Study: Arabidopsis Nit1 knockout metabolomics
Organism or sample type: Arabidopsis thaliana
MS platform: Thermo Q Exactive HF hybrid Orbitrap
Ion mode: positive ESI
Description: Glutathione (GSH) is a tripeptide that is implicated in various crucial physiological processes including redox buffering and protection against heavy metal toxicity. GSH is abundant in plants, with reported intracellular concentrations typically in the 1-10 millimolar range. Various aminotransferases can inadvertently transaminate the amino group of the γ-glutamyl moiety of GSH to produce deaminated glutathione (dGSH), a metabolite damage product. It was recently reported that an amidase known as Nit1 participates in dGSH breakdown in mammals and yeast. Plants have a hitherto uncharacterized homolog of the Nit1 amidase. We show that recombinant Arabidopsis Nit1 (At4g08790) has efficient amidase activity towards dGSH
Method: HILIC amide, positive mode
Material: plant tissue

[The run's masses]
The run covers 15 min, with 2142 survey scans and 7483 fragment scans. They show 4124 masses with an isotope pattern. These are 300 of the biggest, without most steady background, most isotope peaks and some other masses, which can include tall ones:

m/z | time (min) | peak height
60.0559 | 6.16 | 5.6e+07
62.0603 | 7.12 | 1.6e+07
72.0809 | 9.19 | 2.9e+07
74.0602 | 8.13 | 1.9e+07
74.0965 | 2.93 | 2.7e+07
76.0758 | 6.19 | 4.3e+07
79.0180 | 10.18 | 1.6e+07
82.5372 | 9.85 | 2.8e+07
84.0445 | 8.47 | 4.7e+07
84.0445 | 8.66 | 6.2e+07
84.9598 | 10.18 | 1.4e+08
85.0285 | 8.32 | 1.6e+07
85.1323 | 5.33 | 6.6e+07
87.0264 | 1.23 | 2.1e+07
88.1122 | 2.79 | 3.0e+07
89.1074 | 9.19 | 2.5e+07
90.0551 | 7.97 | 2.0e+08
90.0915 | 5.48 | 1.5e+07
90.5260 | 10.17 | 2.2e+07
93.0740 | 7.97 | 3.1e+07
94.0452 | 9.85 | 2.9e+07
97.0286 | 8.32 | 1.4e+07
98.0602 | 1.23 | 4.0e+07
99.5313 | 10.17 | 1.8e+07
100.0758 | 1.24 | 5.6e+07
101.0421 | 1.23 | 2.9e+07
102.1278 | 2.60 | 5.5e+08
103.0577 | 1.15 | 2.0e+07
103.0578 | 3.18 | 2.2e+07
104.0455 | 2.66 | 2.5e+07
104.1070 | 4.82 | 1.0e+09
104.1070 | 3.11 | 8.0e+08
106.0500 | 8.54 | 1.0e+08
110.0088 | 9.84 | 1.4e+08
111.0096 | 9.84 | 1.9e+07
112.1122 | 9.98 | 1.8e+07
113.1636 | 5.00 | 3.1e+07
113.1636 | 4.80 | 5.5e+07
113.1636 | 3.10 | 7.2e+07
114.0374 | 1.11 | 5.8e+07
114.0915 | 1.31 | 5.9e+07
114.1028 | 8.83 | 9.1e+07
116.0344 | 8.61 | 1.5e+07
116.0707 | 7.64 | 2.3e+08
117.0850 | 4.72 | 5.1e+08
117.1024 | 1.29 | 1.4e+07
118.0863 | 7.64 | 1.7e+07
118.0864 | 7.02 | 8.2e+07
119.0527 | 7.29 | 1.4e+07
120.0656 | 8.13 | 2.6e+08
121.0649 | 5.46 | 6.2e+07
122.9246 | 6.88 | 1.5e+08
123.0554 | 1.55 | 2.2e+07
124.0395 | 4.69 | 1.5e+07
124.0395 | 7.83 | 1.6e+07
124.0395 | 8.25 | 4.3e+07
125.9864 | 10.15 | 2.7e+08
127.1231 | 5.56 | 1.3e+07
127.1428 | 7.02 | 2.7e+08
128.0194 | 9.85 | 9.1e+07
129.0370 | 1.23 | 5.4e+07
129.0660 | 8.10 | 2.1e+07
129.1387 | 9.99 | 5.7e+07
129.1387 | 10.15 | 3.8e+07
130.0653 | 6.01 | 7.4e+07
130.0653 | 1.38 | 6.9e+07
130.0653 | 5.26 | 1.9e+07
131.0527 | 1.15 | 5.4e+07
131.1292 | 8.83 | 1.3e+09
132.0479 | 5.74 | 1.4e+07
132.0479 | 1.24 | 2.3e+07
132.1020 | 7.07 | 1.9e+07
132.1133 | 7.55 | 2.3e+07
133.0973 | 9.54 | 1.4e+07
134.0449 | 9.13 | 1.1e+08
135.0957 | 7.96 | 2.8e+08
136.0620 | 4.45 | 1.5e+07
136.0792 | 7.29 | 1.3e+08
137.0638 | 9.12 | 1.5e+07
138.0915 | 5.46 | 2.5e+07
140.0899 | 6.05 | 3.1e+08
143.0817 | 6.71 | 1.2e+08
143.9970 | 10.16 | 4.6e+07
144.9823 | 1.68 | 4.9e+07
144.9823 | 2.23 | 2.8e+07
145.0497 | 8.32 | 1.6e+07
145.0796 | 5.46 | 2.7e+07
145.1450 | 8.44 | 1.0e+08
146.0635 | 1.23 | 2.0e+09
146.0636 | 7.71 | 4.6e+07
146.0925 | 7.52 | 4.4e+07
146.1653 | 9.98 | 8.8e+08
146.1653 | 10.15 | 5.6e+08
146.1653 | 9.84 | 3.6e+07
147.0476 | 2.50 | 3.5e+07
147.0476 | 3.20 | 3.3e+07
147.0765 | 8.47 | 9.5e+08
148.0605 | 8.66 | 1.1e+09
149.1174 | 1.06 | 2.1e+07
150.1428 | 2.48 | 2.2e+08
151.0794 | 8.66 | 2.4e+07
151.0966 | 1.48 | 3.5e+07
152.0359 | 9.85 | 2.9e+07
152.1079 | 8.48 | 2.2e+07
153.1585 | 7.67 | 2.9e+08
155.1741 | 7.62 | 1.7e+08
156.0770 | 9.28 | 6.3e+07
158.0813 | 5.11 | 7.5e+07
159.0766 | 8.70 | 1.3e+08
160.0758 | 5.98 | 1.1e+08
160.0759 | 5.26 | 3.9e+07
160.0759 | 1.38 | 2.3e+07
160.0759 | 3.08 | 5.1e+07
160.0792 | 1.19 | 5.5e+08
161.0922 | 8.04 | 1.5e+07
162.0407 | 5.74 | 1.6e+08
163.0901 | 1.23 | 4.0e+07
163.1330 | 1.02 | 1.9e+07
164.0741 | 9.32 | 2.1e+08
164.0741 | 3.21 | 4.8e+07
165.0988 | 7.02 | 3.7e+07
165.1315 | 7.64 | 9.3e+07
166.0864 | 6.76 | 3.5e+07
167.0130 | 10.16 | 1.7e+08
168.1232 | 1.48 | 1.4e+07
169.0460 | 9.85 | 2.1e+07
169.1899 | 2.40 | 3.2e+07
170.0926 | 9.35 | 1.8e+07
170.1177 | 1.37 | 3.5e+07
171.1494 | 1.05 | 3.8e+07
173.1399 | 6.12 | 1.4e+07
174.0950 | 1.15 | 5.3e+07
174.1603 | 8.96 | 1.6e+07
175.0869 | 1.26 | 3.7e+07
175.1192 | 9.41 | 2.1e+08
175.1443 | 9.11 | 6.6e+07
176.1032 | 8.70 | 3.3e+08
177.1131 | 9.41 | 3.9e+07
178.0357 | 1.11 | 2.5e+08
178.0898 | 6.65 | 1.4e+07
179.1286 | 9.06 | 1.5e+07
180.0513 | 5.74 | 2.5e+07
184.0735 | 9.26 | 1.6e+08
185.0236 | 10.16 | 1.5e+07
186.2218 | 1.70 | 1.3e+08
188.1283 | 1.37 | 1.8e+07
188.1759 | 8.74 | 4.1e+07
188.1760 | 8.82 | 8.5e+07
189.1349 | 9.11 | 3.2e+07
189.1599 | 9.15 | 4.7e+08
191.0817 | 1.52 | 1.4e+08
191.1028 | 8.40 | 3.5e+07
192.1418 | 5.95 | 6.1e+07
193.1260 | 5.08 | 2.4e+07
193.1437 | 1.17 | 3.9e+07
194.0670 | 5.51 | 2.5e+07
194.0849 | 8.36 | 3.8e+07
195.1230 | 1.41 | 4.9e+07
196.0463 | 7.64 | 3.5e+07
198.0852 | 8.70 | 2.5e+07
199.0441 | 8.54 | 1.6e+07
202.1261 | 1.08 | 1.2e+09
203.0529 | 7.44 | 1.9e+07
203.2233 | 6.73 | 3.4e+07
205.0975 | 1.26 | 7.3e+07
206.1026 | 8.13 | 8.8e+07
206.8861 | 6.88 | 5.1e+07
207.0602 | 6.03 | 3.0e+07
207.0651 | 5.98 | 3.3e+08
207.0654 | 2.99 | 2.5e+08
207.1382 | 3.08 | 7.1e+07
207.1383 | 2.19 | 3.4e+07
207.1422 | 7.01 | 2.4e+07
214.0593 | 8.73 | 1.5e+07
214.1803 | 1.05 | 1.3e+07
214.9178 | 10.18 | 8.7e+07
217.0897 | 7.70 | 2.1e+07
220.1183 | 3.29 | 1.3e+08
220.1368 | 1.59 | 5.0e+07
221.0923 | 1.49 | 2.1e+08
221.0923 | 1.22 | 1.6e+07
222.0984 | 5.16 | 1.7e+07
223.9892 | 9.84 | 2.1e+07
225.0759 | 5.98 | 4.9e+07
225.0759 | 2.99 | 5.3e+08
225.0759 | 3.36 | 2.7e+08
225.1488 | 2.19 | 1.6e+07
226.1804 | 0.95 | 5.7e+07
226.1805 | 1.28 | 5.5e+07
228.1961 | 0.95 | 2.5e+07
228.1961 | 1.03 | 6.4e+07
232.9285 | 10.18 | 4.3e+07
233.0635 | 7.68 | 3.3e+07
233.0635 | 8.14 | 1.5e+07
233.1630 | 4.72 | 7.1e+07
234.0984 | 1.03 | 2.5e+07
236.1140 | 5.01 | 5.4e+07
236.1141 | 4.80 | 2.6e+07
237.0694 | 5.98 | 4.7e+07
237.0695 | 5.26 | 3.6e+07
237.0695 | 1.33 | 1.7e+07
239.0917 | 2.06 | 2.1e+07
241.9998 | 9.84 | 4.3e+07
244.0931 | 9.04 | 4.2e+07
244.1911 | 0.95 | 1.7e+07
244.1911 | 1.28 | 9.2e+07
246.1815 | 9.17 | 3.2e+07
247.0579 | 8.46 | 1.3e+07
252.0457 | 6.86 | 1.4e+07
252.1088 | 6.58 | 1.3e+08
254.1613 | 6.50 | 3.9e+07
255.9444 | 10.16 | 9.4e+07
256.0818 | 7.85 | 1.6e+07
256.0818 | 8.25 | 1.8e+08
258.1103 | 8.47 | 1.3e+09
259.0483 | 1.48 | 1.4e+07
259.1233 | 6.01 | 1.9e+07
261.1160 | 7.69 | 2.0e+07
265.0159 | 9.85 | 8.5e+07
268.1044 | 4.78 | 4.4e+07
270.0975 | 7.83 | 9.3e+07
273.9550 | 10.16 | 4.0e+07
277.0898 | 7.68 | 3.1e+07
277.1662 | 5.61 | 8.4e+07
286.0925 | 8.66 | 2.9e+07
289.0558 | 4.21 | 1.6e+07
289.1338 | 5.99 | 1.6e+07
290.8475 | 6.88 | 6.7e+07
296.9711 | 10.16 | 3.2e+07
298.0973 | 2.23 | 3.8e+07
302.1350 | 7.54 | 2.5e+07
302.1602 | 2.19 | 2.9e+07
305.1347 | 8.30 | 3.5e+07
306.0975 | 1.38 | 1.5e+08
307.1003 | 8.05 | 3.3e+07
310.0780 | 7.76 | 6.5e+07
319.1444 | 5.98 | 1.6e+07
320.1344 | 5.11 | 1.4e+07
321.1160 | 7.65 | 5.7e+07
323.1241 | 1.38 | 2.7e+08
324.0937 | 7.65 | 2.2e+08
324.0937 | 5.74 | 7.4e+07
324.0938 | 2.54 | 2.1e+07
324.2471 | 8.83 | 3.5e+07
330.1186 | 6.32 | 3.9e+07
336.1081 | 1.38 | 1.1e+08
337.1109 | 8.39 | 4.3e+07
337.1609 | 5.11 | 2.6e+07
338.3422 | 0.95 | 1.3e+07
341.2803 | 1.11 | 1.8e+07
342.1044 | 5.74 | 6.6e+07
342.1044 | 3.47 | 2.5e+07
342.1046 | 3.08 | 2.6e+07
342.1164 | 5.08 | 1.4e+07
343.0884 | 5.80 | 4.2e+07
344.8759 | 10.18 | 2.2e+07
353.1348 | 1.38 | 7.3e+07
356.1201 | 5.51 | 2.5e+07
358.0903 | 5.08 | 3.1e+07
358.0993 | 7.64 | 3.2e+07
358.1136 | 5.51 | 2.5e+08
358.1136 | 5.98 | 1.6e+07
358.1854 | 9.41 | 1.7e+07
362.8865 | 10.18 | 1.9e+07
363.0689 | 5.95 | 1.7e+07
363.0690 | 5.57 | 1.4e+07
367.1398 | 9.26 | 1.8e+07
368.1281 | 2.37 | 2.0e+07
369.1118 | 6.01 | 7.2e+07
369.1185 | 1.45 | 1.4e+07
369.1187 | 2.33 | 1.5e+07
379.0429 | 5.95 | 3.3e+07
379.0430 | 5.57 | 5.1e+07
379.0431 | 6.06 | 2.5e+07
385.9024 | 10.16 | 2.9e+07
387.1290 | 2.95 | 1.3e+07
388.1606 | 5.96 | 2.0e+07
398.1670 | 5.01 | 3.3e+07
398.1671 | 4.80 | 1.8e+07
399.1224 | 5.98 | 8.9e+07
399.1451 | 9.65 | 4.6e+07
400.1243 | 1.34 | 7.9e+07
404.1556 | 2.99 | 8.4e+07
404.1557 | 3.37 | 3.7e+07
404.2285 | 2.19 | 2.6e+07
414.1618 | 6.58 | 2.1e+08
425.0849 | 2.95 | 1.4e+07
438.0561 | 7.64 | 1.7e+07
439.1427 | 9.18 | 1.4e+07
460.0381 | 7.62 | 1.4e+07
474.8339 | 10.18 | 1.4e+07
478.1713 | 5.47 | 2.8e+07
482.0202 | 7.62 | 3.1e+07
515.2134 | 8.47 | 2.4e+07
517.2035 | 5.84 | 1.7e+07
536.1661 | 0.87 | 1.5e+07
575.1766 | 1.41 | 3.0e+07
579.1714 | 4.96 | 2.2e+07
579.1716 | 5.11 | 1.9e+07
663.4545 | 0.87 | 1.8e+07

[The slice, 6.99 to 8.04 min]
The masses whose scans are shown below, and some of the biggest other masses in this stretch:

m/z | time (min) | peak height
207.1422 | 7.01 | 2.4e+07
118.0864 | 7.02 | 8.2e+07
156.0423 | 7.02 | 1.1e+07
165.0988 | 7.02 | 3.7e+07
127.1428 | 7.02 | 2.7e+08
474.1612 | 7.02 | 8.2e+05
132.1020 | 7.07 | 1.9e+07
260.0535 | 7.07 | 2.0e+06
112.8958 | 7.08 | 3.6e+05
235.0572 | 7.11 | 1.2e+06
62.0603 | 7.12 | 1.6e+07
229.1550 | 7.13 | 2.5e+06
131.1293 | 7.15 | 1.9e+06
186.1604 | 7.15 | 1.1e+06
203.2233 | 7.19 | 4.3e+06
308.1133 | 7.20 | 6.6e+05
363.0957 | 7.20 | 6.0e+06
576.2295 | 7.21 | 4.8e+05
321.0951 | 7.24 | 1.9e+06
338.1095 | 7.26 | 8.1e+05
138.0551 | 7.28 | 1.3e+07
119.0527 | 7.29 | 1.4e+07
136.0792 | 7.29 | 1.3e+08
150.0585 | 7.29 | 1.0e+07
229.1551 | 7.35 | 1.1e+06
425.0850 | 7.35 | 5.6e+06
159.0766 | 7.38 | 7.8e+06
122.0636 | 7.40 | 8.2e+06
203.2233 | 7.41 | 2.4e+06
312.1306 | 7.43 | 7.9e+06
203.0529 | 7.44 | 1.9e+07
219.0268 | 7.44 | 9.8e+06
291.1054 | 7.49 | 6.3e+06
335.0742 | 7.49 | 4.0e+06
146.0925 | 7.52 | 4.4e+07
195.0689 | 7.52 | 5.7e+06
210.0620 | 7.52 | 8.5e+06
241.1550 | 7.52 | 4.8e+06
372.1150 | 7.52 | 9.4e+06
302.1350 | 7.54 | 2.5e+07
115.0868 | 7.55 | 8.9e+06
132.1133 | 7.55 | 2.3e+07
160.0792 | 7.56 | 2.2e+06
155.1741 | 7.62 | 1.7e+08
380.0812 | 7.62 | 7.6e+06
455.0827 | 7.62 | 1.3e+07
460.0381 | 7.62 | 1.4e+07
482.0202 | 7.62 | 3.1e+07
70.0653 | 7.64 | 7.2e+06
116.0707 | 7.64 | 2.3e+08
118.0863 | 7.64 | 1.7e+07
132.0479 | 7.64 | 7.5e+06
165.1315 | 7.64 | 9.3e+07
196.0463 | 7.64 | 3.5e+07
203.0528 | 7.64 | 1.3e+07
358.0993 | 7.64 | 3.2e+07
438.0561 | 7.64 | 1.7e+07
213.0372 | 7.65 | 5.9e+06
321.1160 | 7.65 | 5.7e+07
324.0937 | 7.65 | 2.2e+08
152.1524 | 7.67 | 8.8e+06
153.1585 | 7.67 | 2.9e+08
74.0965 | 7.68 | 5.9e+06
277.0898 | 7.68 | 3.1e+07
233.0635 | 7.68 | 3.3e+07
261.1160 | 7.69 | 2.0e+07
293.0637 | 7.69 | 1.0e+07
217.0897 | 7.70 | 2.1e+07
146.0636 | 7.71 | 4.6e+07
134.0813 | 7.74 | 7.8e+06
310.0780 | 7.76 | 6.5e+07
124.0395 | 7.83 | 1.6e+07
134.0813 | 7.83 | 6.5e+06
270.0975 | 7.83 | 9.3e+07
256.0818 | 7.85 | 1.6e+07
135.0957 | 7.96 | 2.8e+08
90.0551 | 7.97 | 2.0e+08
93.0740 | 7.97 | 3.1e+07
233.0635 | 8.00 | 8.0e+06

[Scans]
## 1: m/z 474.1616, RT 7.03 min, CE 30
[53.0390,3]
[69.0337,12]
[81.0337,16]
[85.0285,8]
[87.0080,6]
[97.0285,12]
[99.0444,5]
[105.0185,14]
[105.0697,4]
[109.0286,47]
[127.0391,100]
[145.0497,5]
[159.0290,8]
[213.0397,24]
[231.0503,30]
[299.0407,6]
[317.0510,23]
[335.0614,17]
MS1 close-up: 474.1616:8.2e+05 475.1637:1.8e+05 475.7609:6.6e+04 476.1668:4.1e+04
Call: Assigned ions: 231.0503 C9H11O7+, 213.0397 C9H9O6+, 127.0391 C6H7O3+, 109.0286 C6H5O2+. Ion formula C20H28NO12+; adduct and structure open. Estimated probability 1.00.

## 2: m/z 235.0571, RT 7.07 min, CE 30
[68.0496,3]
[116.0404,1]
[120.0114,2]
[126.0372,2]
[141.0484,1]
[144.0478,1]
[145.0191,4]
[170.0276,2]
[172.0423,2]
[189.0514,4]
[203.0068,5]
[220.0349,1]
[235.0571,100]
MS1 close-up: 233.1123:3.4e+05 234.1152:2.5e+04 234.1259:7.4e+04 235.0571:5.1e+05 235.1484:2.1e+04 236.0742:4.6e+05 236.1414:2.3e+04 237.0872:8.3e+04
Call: Assigned ions: 189.0514 C7H13N2S2+, 68.0496 C4H6N+. Best formula C8H14N2O2S2 as [M+H]+; not identified further.

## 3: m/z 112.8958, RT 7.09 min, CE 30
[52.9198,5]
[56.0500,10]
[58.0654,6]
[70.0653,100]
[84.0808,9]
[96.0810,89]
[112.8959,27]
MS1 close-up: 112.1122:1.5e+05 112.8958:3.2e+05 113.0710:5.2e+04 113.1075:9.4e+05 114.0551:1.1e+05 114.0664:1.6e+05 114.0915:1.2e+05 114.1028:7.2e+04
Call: Unassigned. The spectrum may be mixed.

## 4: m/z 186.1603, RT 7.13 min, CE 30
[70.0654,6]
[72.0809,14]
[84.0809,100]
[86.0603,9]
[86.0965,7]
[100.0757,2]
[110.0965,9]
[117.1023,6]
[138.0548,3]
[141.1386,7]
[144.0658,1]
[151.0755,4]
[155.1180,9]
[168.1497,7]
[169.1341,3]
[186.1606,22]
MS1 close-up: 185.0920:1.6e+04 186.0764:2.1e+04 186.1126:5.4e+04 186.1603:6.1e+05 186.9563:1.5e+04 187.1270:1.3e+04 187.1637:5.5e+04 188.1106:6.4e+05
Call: Assigned ions: 155.1180 C8H15N2O+, 84.0809 C5H10N+, 72.0809 C4H10N+. Ion formula C9H20N3O+; adduct and structure open. Estimated probability 0.99. Class: Carboxylic acids and derivatives.

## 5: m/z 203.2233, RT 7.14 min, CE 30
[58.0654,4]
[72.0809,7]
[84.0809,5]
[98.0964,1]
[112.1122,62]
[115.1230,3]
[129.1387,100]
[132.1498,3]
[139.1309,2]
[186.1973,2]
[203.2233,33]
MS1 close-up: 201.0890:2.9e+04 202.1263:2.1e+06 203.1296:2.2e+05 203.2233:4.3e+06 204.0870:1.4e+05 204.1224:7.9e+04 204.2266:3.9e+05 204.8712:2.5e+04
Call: Fragment formulas: 129.1387 C7H17N2+, 84.0809 C5H10N+, 72.0809 C4H10N+, 58.0654 C3H8N+. C10H27N4+; most likely C10H26N4 as [M+H]+. No structure assigned. Estimated probability 0.99. Class: Organonitrogen compounds.

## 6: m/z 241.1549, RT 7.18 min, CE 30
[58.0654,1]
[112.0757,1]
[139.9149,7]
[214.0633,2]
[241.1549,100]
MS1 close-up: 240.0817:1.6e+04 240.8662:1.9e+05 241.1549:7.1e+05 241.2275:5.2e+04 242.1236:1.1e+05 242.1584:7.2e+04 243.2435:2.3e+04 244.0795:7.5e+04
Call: Ion formula C12H21N2O3+; adduct and structure open. This scan alone may not settle the call.

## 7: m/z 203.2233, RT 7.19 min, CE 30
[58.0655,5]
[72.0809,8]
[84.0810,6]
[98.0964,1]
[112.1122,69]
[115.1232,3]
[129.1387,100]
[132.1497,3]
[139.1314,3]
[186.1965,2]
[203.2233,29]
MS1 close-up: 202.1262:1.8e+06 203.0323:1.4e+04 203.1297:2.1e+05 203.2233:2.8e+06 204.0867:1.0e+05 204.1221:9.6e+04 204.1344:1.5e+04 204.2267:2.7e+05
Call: Assigned product ions: 129.1387 C7H17N2+, 84.0810 C5H10N+, 72.0809 C4H10N+. C10H27N4+; most likely C10H26N4 as [M+H]+. No structure assigned. Estimated probability 0.99. Class: Organonitrogen compounds.

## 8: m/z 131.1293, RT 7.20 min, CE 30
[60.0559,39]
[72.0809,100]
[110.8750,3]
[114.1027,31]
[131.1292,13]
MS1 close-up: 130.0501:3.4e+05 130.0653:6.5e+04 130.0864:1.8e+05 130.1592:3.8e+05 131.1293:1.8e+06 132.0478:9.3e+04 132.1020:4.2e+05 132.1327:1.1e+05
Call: Mass differences fit NH3 to 114.1027. Assigned ions: 114.1027 C5H12N3+, 72.0809 C4H10N+. [M+H]+ of C5H14N4; probably Agmatine, N=C(N)NCCCCN or a near isomer. Estimated probability 0.87. Class: Organonitrogen compounds.
Possible structures for C5H14N4 [M+H]+ (probability):
  Agmatine, N=C(N)NCCCCN 0.47
  not listed 0.53

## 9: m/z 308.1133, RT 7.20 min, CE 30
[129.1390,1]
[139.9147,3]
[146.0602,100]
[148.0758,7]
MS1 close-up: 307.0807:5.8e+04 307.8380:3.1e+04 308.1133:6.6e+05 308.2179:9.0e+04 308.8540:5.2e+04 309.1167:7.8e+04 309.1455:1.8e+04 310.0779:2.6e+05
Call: Fragments: 148.0758 C9H10NO+, 146.0602 C9H8NO+. Ion formula C15H18NO6+; adduct and structure open. Estimated probability 0.97.

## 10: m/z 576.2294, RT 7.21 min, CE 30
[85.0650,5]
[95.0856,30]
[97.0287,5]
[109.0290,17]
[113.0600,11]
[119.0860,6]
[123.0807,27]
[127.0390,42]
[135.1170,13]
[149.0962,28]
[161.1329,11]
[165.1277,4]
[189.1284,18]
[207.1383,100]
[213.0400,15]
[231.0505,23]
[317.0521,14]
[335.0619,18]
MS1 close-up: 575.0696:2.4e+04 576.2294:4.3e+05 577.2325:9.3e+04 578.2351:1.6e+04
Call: Fragment formulas: 207.1383 C13H19O2+, 127.0390 C6H7O3+. C25H38NO14+; most likely C25H34O14 as [M+NH4]+. No structure assigned. Estimated probability 0.98.

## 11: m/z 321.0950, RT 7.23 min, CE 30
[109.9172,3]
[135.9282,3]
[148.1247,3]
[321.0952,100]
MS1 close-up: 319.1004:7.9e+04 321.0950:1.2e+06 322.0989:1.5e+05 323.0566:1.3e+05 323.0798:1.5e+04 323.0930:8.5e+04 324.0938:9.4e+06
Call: Ion formula C11H22KO8+; adduct and structure open. This ion alone may not settle the call.

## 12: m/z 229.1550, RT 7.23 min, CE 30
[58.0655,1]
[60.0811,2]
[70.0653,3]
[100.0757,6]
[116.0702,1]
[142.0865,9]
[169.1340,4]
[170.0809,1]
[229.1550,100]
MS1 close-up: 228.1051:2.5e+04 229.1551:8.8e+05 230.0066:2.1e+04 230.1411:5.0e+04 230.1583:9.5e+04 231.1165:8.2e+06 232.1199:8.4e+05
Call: Mass differences fit C2H4O2 to 169.1340. Assigned product ions: 170.0809 C8H12NO3+, 169.1340 C9H17N2O+, 142.0865 C7H12NO2+, 100.0757 C5H10NO+, 70.0653 C4H8N+, 60.0811 C3H10N+. [M]+ of C11H21N2O3; best candidate, uncertain: Tmap, CC(C(=O)N1CCCC1C(=O)[O-])[N+](C)(C)C. Estimated probability 0.67. Class: Carboxylic acids and derivatives.
Possible structures for C11H20N2O3 [M]+ (probability):
  Tmap, CC(C(=O)N1CCCC1C(=O)[O-])[N+](C)(C)C 0.67
  not listed 0.33

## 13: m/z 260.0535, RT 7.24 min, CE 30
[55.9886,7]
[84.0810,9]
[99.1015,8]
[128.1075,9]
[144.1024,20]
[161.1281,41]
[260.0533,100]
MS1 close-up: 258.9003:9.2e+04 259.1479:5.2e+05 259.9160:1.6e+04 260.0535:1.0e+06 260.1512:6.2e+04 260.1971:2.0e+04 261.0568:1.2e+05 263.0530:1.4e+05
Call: Ion formula probably C6H15NO8P+. This scan alone may not settle the call.

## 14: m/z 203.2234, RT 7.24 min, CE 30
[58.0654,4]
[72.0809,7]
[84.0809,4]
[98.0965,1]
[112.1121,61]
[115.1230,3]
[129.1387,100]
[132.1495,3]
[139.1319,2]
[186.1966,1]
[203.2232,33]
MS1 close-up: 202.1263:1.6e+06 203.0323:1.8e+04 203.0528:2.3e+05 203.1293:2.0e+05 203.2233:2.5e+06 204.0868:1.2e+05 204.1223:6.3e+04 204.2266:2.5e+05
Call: Fragment formulas: 129.1387 C7H17N2+, 72.0809 C4H10N+, 58.0654 C3H8N+. C10H27N4+; most likely C10H26N4 as [M+H]+. No structure assigned. Estimated probability 0.99. Class: Organonitrogen compounds.

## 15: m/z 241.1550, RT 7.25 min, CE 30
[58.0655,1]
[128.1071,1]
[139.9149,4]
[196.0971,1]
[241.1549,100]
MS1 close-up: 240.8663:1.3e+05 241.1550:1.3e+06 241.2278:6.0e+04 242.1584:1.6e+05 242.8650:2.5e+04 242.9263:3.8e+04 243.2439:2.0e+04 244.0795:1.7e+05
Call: Mass differences fit C2H7N to 196.0971. Ion formula C12H21N2O3+; adduct and structure open. This scan alone may not settle the call.

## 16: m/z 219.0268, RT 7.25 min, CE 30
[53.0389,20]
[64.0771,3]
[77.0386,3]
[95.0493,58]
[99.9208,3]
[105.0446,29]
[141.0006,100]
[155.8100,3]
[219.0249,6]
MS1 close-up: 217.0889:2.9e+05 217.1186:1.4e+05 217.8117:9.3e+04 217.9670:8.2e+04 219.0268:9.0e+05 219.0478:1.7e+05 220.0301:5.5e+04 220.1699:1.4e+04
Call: Fragments with one fitting formula: 95.0493 C6H7O+, 53.0389 C4H5+.

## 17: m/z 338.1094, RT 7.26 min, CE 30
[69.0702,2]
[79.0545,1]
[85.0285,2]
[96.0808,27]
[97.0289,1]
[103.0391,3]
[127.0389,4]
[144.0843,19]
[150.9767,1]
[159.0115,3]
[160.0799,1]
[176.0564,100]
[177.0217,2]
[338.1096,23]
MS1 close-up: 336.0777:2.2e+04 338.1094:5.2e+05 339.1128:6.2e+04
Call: Ion formula C13H24NO5S2+; adduct and structure open. Estimated probability 0.97. Class: Organooxygen compounds.

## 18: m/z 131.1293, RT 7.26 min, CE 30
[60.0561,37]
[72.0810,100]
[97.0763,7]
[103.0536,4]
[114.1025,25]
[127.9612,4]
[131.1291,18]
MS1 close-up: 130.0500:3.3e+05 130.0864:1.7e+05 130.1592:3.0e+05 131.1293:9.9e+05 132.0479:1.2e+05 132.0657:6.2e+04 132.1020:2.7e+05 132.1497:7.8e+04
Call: Mass differences fit NH3 to 114.1025. Peaks explained: 114.1025 C5H12N3+, 72.0810 C4H10N+. [M+H]+ of C5H14N4; probably Agmatine, N=C(N)NCCCCN or a near isomer. Estimated probability 0.87. Class: Organonitrogen compounds.
Possible structures for C5H14N4 [M+H]+ (probability):
  Agmatine, N=C(N)NCCCCN 0.47
  not listed 0.53

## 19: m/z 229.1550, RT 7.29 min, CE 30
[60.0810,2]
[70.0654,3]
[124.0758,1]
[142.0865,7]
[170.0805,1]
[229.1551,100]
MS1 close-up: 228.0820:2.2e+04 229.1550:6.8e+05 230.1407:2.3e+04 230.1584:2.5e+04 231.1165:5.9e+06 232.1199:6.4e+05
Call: Mass differences fit C3H9N to 170.0805. [M]+ of C11H21N2O3, probably Tmap, CC(C(=O)N1CCCC1C(=O)[O-])[N+](C)(C)C. Estimated probability 0.70. Class: Carboxylic acids and derivatives.
Possible structures for C11H20N2O3 [M]+ (probability):
  Tmap, CC(C(=O)N1CCCC1C(=O)[O-])[N+](C)(C)C 0.70
  not listed 0.30

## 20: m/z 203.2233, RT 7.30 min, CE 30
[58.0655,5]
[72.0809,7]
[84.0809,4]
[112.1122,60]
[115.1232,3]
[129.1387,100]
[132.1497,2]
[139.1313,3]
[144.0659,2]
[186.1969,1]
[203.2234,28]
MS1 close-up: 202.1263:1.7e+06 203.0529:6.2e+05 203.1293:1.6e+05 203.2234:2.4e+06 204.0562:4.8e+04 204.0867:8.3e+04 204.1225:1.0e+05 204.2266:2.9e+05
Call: Fragments: 129.1387 C7H17N2+, 72.0809 C4H10N+. C10H27N4+; most likely C10H26N4 as [M+H]+. No structure assigned. Estimated probability 0.99. Class: Organonitrogen compounds.

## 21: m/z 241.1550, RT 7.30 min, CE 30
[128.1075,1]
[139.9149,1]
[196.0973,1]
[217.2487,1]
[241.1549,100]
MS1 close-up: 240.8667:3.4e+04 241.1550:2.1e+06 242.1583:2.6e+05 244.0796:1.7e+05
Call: Mass differences fit C2H7N to 196.0973. Ion formula C12H21N2O3+; adduct and structure open. This scan alone may not settle the call.

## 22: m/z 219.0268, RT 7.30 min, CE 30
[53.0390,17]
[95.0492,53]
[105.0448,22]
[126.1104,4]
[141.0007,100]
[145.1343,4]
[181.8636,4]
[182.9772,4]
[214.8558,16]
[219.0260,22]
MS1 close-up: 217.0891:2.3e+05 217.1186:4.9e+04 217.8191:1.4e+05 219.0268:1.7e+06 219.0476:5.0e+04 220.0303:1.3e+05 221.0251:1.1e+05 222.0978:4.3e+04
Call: Fragments with one fitting formula: 95.0492 C6H7O+, 53.0390 C4H5+.

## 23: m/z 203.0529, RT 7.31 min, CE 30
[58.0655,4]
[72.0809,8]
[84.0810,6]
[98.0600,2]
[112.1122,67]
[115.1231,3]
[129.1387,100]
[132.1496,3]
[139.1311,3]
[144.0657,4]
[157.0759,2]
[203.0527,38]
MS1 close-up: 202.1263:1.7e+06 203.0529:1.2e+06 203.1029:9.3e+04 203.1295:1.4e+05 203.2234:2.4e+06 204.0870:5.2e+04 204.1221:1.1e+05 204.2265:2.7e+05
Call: Ion formula probably C6H12NaO6+. This scan alone may not settle the call. Much of the strong signal is not assigned to this ion. The spectrum may be mixed.

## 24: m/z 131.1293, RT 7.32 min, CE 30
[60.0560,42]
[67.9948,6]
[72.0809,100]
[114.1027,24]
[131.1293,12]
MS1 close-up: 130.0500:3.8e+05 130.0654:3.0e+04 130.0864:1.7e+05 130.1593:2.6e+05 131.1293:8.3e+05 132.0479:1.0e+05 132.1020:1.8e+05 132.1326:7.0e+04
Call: Mass differences fit NH3 to 114.1027. Fragment formulas: 114.1027 C5H12N3+, 72.0809 C4H10N+. [M+H]+ of C5H14N4; probably Agmatine, N=C(N)NCCCCN or a near isomer. Estimated probability 0.87. Class: Organonitrogen compounds.
Possible structures for C5H14N4 [M+H]+ (probability):
  Agmatine, N=C(N)NCCCCN 0.47
  not listed 0.53

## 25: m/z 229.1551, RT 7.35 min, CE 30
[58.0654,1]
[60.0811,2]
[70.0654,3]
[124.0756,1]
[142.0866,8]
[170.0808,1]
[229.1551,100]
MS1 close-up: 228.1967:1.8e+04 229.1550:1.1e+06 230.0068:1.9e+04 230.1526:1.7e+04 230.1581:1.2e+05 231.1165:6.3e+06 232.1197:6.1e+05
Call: Mass differences fit C3H9N to 170.0808. Fragments: 142.0866 C7H12NO2+, 124.0756 C7H10NO+, 70.0654 C4H8N+, 60.0811 C3H10N+. [M]+ of C11H21N2O3, probably Tmap, CC(C(=O)N1CCCC1C(=O)[O-])[N+](C)(C)C. Estimated probability 0.71. Class: Carboxylic acids and derivatives.
Possible structures for C11H20N2O3 [M]+ (probability):
  Tmap, CC(C(=O)N1CCCC1C(=O)[O-])[N+](C)(C)C 0.71
  not listed 0.29

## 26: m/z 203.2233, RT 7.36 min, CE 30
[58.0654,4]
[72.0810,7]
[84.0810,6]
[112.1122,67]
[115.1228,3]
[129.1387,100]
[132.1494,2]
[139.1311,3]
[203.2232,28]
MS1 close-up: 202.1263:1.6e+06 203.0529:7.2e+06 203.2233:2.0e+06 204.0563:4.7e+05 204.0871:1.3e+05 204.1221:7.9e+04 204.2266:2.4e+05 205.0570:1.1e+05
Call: Fragments: 129.1387 C7H17N2+, 84.0810 C5H10N+, 72.0810 C4H10N+, 58.0654 C3H8N+. C10H27N4+; most likely C10H26N4 as [M+H]+. No structure assigned. Estimated probability 1.00. Class: Organonitrogen compounds. The spectrum may be mixed.

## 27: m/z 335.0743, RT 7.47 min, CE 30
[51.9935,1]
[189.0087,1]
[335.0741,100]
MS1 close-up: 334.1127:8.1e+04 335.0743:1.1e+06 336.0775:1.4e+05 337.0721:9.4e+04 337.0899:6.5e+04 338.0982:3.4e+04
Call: C11H20KO9+; most likely C11H20O9 as [M+K]+. No structure assigned. This ion alone may not settle the call. Estimated probability 0.92.

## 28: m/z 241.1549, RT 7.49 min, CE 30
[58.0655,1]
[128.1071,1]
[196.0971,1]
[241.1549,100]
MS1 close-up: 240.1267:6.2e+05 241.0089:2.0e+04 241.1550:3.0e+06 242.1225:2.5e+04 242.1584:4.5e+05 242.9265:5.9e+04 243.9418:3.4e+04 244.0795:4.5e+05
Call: Assigned ions: 196.0971 C10H14NO3+, 58.0655 C3H8N+. Ion formula C12H21N2O3+; adduct and structure open. Estimated probability 0.98.

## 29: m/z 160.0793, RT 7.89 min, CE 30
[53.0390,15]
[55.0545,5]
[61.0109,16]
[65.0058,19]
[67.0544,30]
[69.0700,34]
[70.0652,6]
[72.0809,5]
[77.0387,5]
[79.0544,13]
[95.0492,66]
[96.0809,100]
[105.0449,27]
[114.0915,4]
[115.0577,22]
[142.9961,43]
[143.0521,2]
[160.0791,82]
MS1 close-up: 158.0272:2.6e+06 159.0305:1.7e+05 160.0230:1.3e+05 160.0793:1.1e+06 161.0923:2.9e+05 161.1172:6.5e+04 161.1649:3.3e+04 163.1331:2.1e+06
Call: Mass differences fit CH3NO to 115.0577. Fragments: 96.0809 C6H10N+, 95.0492 C6H7O+. [M+H]+ of C7H13NOS; best candidate, uncertain: 6-methylsulfinylhexanenitrile, C[S+]([O-])CCCCCC#N. Estimated probability 0.52.
Possible structures for C7H13NOS [M+H]+ (probability):
  6-methylsulfinylhexanenitrile, C[S+]([O-])CCCCCC#N 0.52
  6-(methylthio)hexanenitrile oxide, CSCCCCCC#[N+][O-] 0.07
  not listed 0.41

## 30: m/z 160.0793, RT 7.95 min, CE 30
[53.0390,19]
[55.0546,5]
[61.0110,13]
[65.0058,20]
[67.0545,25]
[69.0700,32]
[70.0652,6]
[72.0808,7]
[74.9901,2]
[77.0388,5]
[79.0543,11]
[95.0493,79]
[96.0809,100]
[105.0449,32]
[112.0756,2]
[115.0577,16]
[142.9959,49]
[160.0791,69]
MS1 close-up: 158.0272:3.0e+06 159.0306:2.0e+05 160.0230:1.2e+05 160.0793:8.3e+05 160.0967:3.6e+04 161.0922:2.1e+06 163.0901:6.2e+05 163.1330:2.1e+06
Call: Mass differences fit CH3NO to 115.0577. Assigned ions: 96.0809 C6H10N+, 95.0493 C6H7O+, 69.0700 C5H9+. [M+H]+ of C7H13NOS; best candidate, uncertain: 6-methylsulfinylhexanenitrile, C[S+]([O-])CCCCCC#N. Estimated probability 0.52.
Possible structures for C7H13NOS [M+H]+ (probability):
  6-methylsulfinylhexanenitrile, C[S+]([O-])CCCCCC#N 0.52
  6-(methylthio)hexanenitrile oxide, CSCCCCCC#[N+][O-] 0.07
  not listed 0.41

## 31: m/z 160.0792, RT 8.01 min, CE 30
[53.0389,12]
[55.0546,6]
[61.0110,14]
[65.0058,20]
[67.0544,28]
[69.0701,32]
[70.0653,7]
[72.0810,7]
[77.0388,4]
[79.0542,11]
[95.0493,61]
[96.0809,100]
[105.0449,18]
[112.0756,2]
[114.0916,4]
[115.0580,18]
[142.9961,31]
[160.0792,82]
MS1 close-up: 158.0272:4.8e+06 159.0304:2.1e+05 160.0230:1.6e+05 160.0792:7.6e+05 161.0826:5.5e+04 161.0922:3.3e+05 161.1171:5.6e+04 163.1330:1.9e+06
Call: Mass differences fit CH3NO to 115.0580. Assigned product ions: 96.0809 C6H10N+, 95.0493 C6H7O+. [M+H]+ of C7H13NOS; best candidate, uncertain: 6-methylsulfinylhexanenitrile, C[S+]([O-])CCCCCC#N. Estimated probability 0.52.
Possible structures for C7H13NOS [M+H]+ (probability):
  6-methylsulfinylhexanenitrile, C[S+]([O-])CCCCCC#N 0.52
  6-(methylthio)hexanenitrile oxide, CSCCCCCC#[N+][O-] 0.07
  not listed 0.41

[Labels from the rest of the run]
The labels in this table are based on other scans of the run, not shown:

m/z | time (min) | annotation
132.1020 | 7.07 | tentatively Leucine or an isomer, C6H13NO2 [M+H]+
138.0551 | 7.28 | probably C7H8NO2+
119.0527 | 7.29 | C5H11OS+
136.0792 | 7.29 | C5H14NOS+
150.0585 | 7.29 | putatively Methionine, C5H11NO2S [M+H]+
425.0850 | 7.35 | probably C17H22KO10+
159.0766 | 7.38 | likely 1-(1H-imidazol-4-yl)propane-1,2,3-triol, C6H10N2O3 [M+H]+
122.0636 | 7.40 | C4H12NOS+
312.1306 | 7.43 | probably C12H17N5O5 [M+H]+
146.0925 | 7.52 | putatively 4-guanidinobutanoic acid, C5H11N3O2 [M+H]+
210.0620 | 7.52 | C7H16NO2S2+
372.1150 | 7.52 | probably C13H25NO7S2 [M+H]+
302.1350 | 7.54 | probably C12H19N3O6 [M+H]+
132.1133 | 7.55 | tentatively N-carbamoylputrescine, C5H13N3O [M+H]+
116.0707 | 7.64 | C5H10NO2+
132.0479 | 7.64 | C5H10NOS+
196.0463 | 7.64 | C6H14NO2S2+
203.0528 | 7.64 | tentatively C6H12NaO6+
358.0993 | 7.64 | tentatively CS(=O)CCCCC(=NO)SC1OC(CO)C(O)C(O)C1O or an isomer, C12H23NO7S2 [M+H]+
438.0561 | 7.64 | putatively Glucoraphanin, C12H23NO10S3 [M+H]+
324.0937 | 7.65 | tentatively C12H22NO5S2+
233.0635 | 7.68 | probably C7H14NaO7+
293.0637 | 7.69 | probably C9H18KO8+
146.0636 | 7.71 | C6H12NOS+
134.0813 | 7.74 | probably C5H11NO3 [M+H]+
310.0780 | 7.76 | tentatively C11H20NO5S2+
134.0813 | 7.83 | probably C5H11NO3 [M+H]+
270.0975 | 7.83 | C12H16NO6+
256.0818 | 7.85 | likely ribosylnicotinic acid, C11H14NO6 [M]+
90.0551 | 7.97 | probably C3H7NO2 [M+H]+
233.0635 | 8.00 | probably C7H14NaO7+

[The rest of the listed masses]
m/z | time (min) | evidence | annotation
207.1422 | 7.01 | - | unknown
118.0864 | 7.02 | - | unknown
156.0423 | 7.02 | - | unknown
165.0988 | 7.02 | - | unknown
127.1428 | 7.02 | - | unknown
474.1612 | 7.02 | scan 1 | C20H28NO12+
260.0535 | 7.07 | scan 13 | tentatively C6H15NO8P+
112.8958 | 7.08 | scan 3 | unknown
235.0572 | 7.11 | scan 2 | probably C8H14N2O2S2 [M+H]+
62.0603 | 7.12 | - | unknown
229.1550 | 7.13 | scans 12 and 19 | likely Tmap, C11H21N2O3 [M]+
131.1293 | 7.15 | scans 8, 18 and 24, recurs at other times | likely Agmatine or an isomer, C5H14N4 [M+H]+ (perhaps background, or a peak's tail)
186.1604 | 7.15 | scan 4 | C9H20N3O+
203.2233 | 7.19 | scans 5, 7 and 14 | probably C10H26N4 [M+H]+
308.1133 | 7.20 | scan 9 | C15H18NO6+
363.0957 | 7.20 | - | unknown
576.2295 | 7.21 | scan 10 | probably C25H34O14 [M+NH4]+
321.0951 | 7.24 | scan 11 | probably C11H22KO8+
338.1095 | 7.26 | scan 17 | C13H24NO5S2+
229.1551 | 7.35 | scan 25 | likely Tmap, C11H21N2O3 [M]+
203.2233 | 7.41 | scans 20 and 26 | probably C10H26N4 [M+H]+
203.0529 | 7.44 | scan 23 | tentatively C6H12NaO6+ (the spectrum may be mixed)
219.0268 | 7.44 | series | likely an ethoxylated polymer, one of a series 44.026 Da apart in neutral mass
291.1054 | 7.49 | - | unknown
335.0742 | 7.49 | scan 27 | probably C11H20O9 [M+K]+
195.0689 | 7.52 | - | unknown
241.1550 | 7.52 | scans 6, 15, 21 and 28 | probably C12H21N2O3+
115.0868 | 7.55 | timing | probably [M+H-NH3]+ of the molecule that gives 132.1133 (tentatively N-carbamoylputrescine)
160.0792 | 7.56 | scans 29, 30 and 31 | tentatively 6-methylsulfinylhexanenitrile, C7H13NOS [M+H]+
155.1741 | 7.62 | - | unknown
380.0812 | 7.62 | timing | probably [M+Na]+ of the molecule that gives 358.0993 (tentatively CS(=O)CCCCC(=NO)SC1OC(CO)C(O)C(O)C1O or an isomer)
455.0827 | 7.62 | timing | probably [M+NH4]+ of the molecule that gives 438.0561 (putatively Glucoraphanin)
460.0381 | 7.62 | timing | probably [M+Na]+ of the molecule that gives 438.0561 (putatively Glucoraphanin)
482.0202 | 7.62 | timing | probably [M+2Na-H]+ of the molecule that gives 438.0561 (putatively Glucoraphanin)
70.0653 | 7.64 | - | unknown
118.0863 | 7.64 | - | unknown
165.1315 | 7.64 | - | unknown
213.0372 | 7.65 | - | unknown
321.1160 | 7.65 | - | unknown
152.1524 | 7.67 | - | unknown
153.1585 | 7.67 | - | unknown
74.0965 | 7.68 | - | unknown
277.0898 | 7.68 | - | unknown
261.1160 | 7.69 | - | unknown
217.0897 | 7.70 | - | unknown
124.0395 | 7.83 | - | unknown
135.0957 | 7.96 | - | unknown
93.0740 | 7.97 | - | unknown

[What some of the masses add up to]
- At 7.55 min, 2 masses probably come from one molecule, tentatively N-carbamoylputrescine (C5H13N3O): 132.1133 [M+H]+ and 115.0868 [M+H-NH3]+.
- At 7.64 min, 4 masses probably come from one molecule, putatively Glucoraphanin (C12H23NO10S3): 438.0561 [M+H]+, 460.0381 [M+Na]+, 455.0827 [M+NH4]+ and 482.0202 [M+2Na-H]+.
- At 7.64 min, 2 masses probably come from one molecule, tentatively CS(=O)CCCCC(=NO)SC1OC(CO)C(O)C(O)C1O or an isomer (C12H23NO7S2): 358.0993 [M+H]+ and 380.0812 [M+Na]+.